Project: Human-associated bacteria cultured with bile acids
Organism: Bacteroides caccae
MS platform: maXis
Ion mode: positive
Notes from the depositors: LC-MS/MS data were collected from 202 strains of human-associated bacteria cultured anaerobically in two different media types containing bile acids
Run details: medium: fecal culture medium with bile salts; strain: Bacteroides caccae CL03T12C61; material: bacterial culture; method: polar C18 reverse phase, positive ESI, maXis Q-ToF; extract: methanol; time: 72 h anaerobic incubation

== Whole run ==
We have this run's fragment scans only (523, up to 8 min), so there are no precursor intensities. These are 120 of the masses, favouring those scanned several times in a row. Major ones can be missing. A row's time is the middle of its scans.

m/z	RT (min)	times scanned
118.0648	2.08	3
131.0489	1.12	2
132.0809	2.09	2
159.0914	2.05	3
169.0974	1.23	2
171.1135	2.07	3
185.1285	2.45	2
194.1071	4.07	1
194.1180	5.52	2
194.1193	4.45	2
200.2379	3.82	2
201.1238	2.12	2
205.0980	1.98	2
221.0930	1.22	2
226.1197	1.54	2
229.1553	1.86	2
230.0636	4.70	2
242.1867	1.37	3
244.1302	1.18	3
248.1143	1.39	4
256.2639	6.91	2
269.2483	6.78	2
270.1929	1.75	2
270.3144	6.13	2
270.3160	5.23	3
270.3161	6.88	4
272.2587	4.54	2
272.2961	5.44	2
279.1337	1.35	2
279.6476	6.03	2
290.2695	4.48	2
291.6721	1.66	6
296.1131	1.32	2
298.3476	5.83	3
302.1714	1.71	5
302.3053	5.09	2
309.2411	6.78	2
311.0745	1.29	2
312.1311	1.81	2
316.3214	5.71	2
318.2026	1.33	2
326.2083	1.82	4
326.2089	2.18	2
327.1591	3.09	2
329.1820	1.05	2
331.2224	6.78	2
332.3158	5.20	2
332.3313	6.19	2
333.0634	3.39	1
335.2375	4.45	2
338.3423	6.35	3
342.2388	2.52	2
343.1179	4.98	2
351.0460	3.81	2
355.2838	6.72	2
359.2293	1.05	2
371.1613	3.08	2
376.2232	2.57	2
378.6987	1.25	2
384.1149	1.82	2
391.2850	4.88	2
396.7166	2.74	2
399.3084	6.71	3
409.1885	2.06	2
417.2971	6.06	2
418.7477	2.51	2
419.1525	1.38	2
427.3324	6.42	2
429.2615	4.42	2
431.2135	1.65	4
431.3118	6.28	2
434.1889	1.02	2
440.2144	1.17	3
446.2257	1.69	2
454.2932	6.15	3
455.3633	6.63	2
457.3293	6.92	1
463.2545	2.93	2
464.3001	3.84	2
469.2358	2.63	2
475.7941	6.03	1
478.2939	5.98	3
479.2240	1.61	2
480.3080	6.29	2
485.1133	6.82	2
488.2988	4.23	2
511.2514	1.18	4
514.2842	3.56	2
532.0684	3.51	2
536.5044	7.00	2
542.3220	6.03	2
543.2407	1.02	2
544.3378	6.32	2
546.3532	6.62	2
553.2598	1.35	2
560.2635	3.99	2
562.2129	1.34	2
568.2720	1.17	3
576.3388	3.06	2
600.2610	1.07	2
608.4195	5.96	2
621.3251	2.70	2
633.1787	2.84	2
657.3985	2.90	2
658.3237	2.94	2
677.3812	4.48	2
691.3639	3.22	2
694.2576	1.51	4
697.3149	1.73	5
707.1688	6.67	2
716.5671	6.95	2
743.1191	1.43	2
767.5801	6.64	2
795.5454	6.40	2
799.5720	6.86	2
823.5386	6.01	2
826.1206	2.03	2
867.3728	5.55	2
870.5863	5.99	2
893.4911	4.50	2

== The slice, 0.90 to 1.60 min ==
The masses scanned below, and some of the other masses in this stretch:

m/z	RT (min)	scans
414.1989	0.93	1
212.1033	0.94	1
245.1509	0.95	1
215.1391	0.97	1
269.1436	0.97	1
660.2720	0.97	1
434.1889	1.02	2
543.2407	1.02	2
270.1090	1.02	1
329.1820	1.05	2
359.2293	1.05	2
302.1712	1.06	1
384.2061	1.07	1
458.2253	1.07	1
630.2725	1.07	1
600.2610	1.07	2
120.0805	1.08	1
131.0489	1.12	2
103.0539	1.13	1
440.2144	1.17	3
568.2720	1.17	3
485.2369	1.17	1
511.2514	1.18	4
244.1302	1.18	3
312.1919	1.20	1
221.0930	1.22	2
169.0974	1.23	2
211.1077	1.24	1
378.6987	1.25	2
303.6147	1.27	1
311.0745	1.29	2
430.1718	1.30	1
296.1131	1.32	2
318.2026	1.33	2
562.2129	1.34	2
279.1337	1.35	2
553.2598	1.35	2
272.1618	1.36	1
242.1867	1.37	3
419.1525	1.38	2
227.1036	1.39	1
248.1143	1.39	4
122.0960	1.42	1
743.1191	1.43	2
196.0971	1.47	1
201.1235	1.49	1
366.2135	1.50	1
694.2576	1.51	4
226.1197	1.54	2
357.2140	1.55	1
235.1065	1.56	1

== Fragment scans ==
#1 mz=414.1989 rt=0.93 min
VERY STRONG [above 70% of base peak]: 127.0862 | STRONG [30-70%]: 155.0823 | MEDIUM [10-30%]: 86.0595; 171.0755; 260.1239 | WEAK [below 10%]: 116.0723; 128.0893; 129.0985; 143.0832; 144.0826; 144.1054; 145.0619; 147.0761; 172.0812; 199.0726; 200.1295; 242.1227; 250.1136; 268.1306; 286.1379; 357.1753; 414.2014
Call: C17H28N5O7+; most likely C17H27N5O7 as [M+H]+. No structure assigned. Likely class: Polypeptides.
Peak assignments: 414.2014 C17H28N5O7+ (precursor); 357.1753 C15H25N4O6+; 260.1239 C10H18N3O5+; 171.0755 C7H11N2O3+; 155.0823 C7H11N2O2+; 127.0862 C6H11N2O+; 86.0595 C4H8NO+
Ranked candidates for C17H27N5O7 [M+H]+: CC(NC(=O)CNC(=O)C1CC(O)CN1C(=O)C1CCCN1C(=O)CN)C(=O)O (in silico) 0.14; something else 0.86

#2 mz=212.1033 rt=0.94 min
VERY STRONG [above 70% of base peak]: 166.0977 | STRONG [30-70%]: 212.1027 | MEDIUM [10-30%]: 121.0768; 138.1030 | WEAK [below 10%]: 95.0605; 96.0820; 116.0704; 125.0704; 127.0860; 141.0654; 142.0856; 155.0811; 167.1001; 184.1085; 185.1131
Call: C9H14N3O3+; most likely C9H13N3O3 as [M+H]+. No structure assigned. Likely class: Carboxylic acids and derivatives.
Peak assignments: 212.1027 C9H14N3O3+ (precursor); 184.1085 C8H14N3O2+; 166.0977 C8H12N3O+; 138.1030 C7H12N3+; 127.0860 C6H11N2O+; 121.0768 C7H9N2+; 95.0605 C5H7N2+

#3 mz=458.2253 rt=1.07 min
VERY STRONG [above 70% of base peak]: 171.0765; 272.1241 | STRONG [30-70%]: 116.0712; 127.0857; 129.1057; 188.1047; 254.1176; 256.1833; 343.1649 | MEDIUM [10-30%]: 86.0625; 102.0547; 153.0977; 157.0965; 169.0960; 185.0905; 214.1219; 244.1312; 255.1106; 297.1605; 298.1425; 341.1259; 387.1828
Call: By mass alone: 116.0712 C5H10NO2+, 102.0547 C4H8NO2+. Formula: undetermined. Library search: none.

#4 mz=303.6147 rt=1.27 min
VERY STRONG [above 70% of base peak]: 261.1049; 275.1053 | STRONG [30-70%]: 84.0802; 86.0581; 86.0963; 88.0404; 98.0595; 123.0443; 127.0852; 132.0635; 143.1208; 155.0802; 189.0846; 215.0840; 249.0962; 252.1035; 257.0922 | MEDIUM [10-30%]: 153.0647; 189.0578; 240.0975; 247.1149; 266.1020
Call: By mass alone: 88.0404 C3H6NO2+, 86.0963 C5H12N+, 84.0802 C5H10N+. Formula: undetermined. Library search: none.

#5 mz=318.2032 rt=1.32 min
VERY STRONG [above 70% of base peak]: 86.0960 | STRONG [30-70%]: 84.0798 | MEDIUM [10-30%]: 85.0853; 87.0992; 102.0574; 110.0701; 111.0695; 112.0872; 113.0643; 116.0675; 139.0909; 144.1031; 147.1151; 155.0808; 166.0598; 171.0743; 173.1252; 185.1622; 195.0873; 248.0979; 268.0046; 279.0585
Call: Tentative composition C14H28N3O5+. A better scan would help confirm this.

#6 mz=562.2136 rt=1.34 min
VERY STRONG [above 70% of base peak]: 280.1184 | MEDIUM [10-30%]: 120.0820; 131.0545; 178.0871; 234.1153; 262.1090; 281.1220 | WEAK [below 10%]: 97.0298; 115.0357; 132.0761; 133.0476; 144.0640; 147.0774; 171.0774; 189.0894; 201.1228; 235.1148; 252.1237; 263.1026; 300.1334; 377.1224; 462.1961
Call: Tentative composition C24H36NO14+. A better scan would help confirm this.
Peak assignments: 462.1961 C20H32NO11+; 280.1184 C14H18NO5+; 262.1090 C14H16NO4+; 252.1237 C13H18NO4+; 189.0894 C12H13O2+; 178.0871 C10H12NO2+

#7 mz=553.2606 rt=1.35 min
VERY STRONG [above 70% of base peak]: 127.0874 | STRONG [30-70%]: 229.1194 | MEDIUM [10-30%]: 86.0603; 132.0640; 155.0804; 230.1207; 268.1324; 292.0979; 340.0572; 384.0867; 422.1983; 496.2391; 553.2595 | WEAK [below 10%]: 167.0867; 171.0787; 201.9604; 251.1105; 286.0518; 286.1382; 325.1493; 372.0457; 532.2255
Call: Tentative composition C24H37N6O9+.
Peak assignments: 553.2595 C24H37N6O9+ (precursor); 496.2391 C22H34N5O8+; 422.1983 C16H30N4O9+•; 292.0979 C18H14NO3+; 286.1382 C12H20N3O5+; 268.1324 C17H18NO2+; 155.0804 C7H11N2O2+; 127.0874 C6H11N2O+; 86.0603 C4H8NO+
Ranked candidates for C24H36N6O9 [M+H]+: NCC(=O)N1CCCC1C(=O)N1CC(O)CC1C(=O)NCC(=O)N1CCCC1C(=O)N1CC(O)CC1C(=O)O 0.34; something else 0.66

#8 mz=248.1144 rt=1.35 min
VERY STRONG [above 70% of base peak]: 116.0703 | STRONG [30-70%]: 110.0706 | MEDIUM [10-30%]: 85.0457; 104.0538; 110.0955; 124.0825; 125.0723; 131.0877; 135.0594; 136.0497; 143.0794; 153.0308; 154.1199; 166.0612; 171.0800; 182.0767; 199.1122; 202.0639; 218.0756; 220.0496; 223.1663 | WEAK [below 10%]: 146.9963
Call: By mass alone: 116.0703 C5H10NO2+. Formula: undetermined. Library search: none.

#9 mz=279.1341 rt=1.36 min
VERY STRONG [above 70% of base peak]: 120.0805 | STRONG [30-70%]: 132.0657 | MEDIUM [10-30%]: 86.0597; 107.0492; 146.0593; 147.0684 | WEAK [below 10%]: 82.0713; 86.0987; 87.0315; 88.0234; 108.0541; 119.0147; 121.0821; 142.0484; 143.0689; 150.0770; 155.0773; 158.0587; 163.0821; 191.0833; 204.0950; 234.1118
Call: Tentative composition C14H19N2O4+. Likely class: Carboxylic acids and derivatives.
Peak assignments: 234.1118 C13H16NO3+; 158.0587 C10H8NO+; 150.0770 C5H12NO4+; 147.0684 C9H9NO+•; 146.0593 C9H8NO+; 132.0657 C5H10NO3+; 120.0805 C8H10N+; 107.0492 C7H7O+; 86.0597 C4H8NO+
Ranked candidates for C14H18N2O4 [M+H]+: NC(Cc1ccccc1)C(=O)N1CC(O)CC1C(=O)O 0.43; something else 0.57

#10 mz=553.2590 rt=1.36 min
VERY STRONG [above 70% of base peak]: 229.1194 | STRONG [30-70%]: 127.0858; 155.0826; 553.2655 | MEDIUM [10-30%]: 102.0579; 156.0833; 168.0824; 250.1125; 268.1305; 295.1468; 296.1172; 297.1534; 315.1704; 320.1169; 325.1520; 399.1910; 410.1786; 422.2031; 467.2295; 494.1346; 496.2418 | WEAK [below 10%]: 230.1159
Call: Formula: undetermined. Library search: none.

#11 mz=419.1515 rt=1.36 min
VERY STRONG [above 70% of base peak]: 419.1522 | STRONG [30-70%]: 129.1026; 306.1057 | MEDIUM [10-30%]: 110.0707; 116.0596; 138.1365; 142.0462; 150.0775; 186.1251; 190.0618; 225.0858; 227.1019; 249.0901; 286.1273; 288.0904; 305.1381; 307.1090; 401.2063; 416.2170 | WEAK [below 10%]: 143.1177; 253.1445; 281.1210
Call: By mass alone: 129.1026 C6H13N2O+. Formula: undetermined. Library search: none.

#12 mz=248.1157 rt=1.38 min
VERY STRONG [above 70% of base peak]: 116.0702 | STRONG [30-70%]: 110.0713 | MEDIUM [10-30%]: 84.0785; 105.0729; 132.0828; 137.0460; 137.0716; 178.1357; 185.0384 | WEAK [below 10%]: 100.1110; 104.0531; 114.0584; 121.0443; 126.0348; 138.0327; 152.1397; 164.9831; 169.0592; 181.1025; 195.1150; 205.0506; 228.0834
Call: By mass alone: 116.0702 C5H10NO2+, 100.1110 C6H14N+. Formula: undetermined. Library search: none.

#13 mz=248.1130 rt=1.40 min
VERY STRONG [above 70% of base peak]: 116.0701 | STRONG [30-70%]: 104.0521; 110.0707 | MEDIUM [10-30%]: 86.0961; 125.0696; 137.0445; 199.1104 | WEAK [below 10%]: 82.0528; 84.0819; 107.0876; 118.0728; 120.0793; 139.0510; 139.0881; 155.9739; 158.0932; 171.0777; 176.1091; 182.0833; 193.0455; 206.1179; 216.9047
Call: Neutral losses: C5H8O4 to 116.0701. By mass alone: 116.0701 C5H10NO2+, 86.0961 C5H12N+. Formula: undetermined. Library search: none.

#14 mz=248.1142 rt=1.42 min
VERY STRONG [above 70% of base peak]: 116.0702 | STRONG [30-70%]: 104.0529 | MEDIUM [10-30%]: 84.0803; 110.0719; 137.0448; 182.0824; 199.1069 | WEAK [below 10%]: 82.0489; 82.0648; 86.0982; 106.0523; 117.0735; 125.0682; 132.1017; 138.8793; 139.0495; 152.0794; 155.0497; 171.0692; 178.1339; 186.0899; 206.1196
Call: By mass alone: 139.0495 C6H7N2O2+, 116.0702 C5H10NO2+, 84.0803 C5H10N+. Formula: undetermined. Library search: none.

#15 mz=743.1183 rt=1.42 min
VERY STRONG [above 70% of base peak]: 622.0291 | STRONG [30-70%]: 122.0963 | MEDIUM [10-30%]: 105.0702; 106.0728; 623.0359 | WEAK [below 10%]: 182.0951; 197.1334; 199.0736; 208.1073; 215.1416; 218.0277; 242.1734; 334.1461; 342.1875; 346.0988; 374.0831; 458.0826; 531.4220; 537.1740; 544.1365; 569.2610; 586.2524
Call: By mass alone: 122.0963 C8H12N+, 105.0702 C8H9+. Formula: undetermined. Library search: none.

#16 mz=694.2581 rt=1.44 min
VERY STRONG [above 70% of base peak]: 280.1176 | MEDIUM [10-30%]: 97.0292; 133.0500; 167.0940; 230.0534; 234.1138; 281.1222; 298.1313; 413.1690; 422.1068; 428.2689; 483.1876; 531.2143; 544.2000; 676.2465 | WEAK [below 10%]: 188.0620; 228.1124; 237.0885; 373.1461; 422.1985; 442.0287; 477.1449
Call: Tentative composition C29H44NO18+. A better scan would help confirm this.
Peak assignments: 676.2465 C29H42NO17+; 544.2000 C24H34NO13+; 477.1449 C16H29O16+; 422.1985 C18H32NO10+; 422.1068 C16H22O13+•; 413.1690 C19H27NO9+•; 280.1176 C14H18NO5+; 234.1138 C13H16NO3+; 167.0940 C9H13NO2+•; 133.0500 C5H9O4+; 97.0292 C5H5O2+

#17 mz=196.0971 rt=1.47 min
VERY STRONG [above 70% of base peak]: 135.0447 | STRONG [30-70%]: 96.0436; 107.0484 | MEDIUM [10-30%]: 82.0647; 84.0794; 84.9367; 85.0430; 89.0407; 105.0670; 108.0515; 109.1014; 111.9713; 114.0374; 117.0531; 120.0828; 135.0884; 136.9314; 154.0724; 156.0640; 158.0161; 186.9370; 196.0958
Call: C10H14NO3+; most likely C10H13NO3 as [M+H]+. No structure assigned.
Peak assignments: 196.0958 C10H14NO3+ (precursor); 135.0447 C8H7O2+; 109.1014 C8H13+; 107.0484 C7H7O+; 96.0436 C5H6NO+; 84.0794 C5H10N+; 82.0647 C5H8N+
Ranked candidates for C10H13NO3 [M+H]+: 3,4-Methylenedioxy-N-hydroxyamphetamine, CC(Cc1ccc2c(c1)OCO2)NO 0.07; 4-[(2-hydroxyethylamino)methyl]benzoic acid, O=C(O)c1ccc(CNCCO)cc1 0.04; something else 0.89

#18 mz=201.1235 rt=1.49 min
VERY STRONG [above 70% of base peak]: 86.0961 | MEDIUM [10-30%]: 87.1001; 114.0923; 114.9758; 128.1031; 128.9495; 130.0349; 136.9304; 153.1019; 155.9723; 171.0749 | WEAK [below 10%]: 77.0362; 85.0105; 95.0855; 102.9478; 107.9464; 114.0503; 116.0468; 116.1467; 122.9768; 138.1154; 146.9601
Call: Tentative composition C9H17N2O3+.
Peak assignments: 171.0749 C7H11N2O3+; 153.1019 C8H13N2O+; 114.0923 C6H12NO+; 95.0855 C7H11+; 86.0961 C5H12N+

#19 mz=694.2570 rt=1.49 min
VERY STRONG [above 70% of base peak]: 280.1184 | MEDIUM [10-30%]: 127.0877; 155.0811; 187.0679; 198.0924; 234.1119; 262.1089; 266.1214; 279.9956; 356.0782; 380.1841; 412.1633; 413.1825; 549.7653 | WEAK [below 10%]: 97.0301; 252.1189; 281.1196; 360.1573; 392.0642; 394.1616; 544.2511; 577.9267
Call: Tentative composition C29H44NO18+. A better scan would help confirm this.
Peak assignments: 544.2511 C26H40O12+•; 413.1825 C20H29O9+; 392.0642 C10H18NO15+; 380.1841 C23H26NO4+; 360.1573 C23H22NO3+; 356.0782 C18H14NO7+; 280.1184 C14H18NO5+; 266.1214 C10H20NO7+; 262.1089 C14H16NO4+; 234.1119 C13H16NO3+; 198.0924 C13H12NO+

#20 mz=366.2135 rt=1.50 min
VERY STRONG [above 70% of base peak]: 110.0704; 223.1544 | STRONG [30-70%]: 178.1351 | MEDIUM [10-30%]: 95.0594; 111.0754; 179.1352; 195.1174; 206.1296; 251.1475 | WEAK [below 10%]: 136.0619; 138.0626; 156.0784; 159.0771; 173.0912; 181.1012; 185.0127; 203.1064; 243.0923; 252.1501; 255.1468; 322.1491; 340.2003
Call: Tentatively CC(C)CC(NC(=O)C(N)Cc1cnc[nH]1)C(=O)N1CCCC1C(=O)O or a related isomer (C17H27N5O4, [M+H]+). Likely class: Carboxylic acids and derivatives.
Peak assignments: 322.1491 C14H20N5O4+; 223.1544 C11H19N4O+; 203.1064 C13H15O2+; 181.1012 C14H13+; 178.1351 C12H18O+•; 173.0912 C7H13N2O3+; 159.0771 C6H11N2O3+; 136.0619 C5H6N5+; 110.0704 C5H8N3+; 95.0594 C5H7N2+
Ranked candidates for C17H27N5O4 [M+H]+: CC(C)CC(NC(=O)C(N)Cc1cnc[nH]1)C(=O)N1CCCC1C(=O)O 0.44; CCC(C)C(NC(=O)C(N)Cc1cnc[nH]1)C(=O)N1CCCC1C(=O)O 0.16; something else 0.40

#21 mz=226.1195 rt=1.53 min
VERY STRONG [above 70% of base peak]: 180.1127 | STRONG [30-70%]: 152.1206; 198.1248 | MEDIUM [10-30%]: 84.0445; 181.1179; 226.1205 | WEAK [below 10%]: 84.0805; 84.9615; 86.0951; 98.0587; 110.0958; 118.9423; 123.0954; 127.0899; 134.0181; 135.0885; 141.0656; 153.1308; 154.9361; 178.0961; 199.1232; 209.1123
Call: Tentative composition C10H16N3O3+. Likely class: Carboxylic acids and derivatives.
Peak assignments: 226.1205 C10H16N3O3+ (precursor); 198.1248 C9H16N3O2+; 180.1127 C9H14N3O+; 178.0961 C9H12N3O+; 141.0656 C6H9N2O2+; 110.0958 C7H12N+; 98.0587 C5H8NO+; 86.0951 C5H12N+; 84.0805 C5H10N+; 84.0445 C4H6NO+

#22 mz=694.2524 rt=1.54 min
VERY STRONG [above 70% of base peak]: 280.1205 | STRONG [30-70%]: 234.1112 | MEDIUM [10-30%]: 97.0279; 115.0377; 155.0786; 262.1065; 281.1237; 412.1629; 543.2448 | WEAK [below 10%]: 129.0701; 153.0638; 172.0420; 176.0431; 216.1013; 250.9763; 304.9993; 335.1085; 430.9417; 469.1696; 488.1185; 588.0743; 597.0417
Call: Tentative composition C29H44NO18+. A better scan would help confirm this.

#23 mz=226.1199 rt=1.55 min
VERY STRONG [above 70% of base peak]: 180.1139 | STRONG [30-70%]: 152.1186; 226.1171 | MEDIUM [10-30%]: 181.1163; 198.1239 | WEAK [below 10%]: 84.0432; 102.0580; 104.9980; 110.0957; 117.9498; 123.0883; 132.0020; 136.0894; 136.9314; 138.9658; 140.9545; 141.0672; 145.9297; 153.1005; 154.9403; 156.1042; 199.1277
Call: Tentative composition C10H16N3O3+. A better scan would help confirm this.
Peak assignments: 226.1171 C10H16N3O3+ (precursor); 198.1239 C9H16N3O2+; 180.1139 C9H14N3O+; 152.1186 C8H14N3+; 110.0957 C7H12N+; 84.0432 C4H6NO+

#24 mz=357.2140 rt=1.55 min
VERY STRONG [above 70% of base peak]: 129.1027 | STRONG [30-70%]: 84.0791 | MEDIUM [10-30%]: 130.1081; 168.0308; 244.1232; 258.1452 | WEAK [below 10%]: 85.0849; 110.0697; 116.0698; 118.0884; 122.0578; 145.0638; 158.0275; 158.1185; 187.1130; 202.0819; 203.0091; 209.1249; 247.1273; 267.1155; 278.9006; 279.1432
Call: Tentatively Ile-Pro-Gln, CCC(C)C(N)C(=O)N1CCCC1C(=O)NC(CCC(N)=O)C(=O)O or a related isomer (C16H28N4O5, [M+H]+). A better scan would help confirm this.
Peak assignments: 279.1432 C13H19N4O3+; 258.1452 C11H20N3O4+; 247.1273 C10H19N2O5+; 209.1249 C6H17N4O4+; 202.0819 C7H12N3O4+; 158.1185 C8H16NO2+; 145.0638 C10H9O+; 129.1027 C6H13N2O+; 116.0698 C5H10NO2+
Ranked candidates for C16H28N4O5 [M+H]+: Ile-Pro-Gln, CCC(C)C(N)C(=O)N1CCCC1C(=O)NC(CCC(N)=O)C(=O)O 0.35; Leu-Pro-Gln, CC(C)CC(N)C(=O)N1CCCC1C(=O)NC(CCC(N)=O)C(=O)O 0.18; something else 0.47

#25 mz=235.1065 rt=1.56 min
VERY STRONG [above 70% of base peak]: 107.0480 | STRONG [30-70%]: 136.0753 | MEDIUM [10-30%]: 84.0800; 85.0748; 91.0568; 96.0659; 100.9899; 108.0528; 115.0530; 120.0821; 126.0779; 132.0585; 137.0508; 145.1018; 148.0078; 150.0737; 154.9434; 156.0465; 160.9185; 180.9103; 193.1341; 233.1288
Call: The ion is C12H15N2O3+. A better scan would help confirm this.

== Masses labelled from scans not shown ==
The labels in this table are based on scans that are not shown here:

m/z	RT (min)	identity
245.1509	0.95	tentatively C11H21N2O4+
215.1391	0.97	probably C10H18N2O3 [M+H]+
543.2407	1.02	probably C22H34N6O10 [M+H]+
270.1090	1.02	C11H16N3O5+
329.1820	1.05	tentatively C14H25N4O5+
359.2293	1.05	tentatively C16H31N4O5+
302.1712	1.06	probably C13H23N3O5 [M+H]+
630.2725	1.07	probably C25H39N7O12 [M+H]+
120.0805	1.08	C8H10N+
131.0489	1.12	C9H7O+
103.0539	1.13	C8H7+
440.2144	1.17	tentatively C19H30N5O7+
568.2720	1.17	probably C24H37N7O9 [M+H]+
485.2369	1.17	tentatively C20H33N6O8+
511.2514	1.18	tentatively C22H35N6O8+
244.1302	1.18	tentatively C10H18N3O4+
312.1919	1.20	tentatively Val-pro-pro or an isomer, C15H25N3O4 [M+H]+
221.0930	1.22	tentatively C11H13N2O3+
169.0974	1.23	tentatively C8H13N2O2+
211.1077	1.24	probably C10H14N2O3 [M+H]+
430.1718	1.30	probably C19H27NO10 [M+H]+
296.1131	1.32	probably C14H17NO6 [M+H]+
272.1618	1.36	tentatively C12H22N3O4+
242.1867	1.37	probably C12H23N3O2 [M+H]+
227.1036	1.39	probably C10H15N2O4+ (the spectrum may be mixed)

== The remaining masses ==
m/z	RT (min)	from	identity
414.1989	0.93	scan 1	probably C17H27N5O7 [M+H]+
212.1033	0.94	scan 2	probably C9H13N3O3 [M+H]+
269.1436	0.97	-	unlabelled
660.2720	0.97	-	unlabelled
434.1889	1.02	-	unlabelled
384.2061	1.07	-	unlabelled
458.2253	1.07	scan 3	unlabelled
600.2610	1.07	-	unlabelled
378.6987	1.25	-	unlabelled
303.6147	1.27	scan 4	unlabelled
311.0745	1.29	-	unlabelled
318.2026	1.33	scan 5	tentatively C14H28N3O5+
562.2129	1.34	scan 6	tentatively C24H36NO14+
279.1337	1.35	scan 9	tentatively C14H19N2O4+
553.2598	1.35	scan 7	tentatively C24H37N6O9+
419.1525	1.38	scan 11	unlabelled
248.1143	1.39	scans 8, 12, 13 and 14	unlabelled
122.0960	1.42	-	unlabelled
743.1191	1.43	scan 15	unlabelled
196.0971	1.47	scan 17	probably C10H13NO3 [M+H]+
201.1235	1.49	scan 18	tentatively C9H17N2O3+
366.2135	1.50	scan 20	tentatively CC(C)CC(NC(=O)C(N)Cc1cnc[nH]1)C(=O)N1CCCC1C(=O)O or an isomer, C17H27N5O4 [M+H]+
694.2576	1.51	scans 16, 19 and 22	tentatively C29H44NO18+
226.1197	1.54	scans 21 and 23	tentatively C10H16N3O3+
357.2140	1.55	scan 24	tentatively Ile-Pro-Gln or an isomer, C16H28N4O5 [M+H]+
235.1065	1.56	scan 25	probably C12H15N2O3+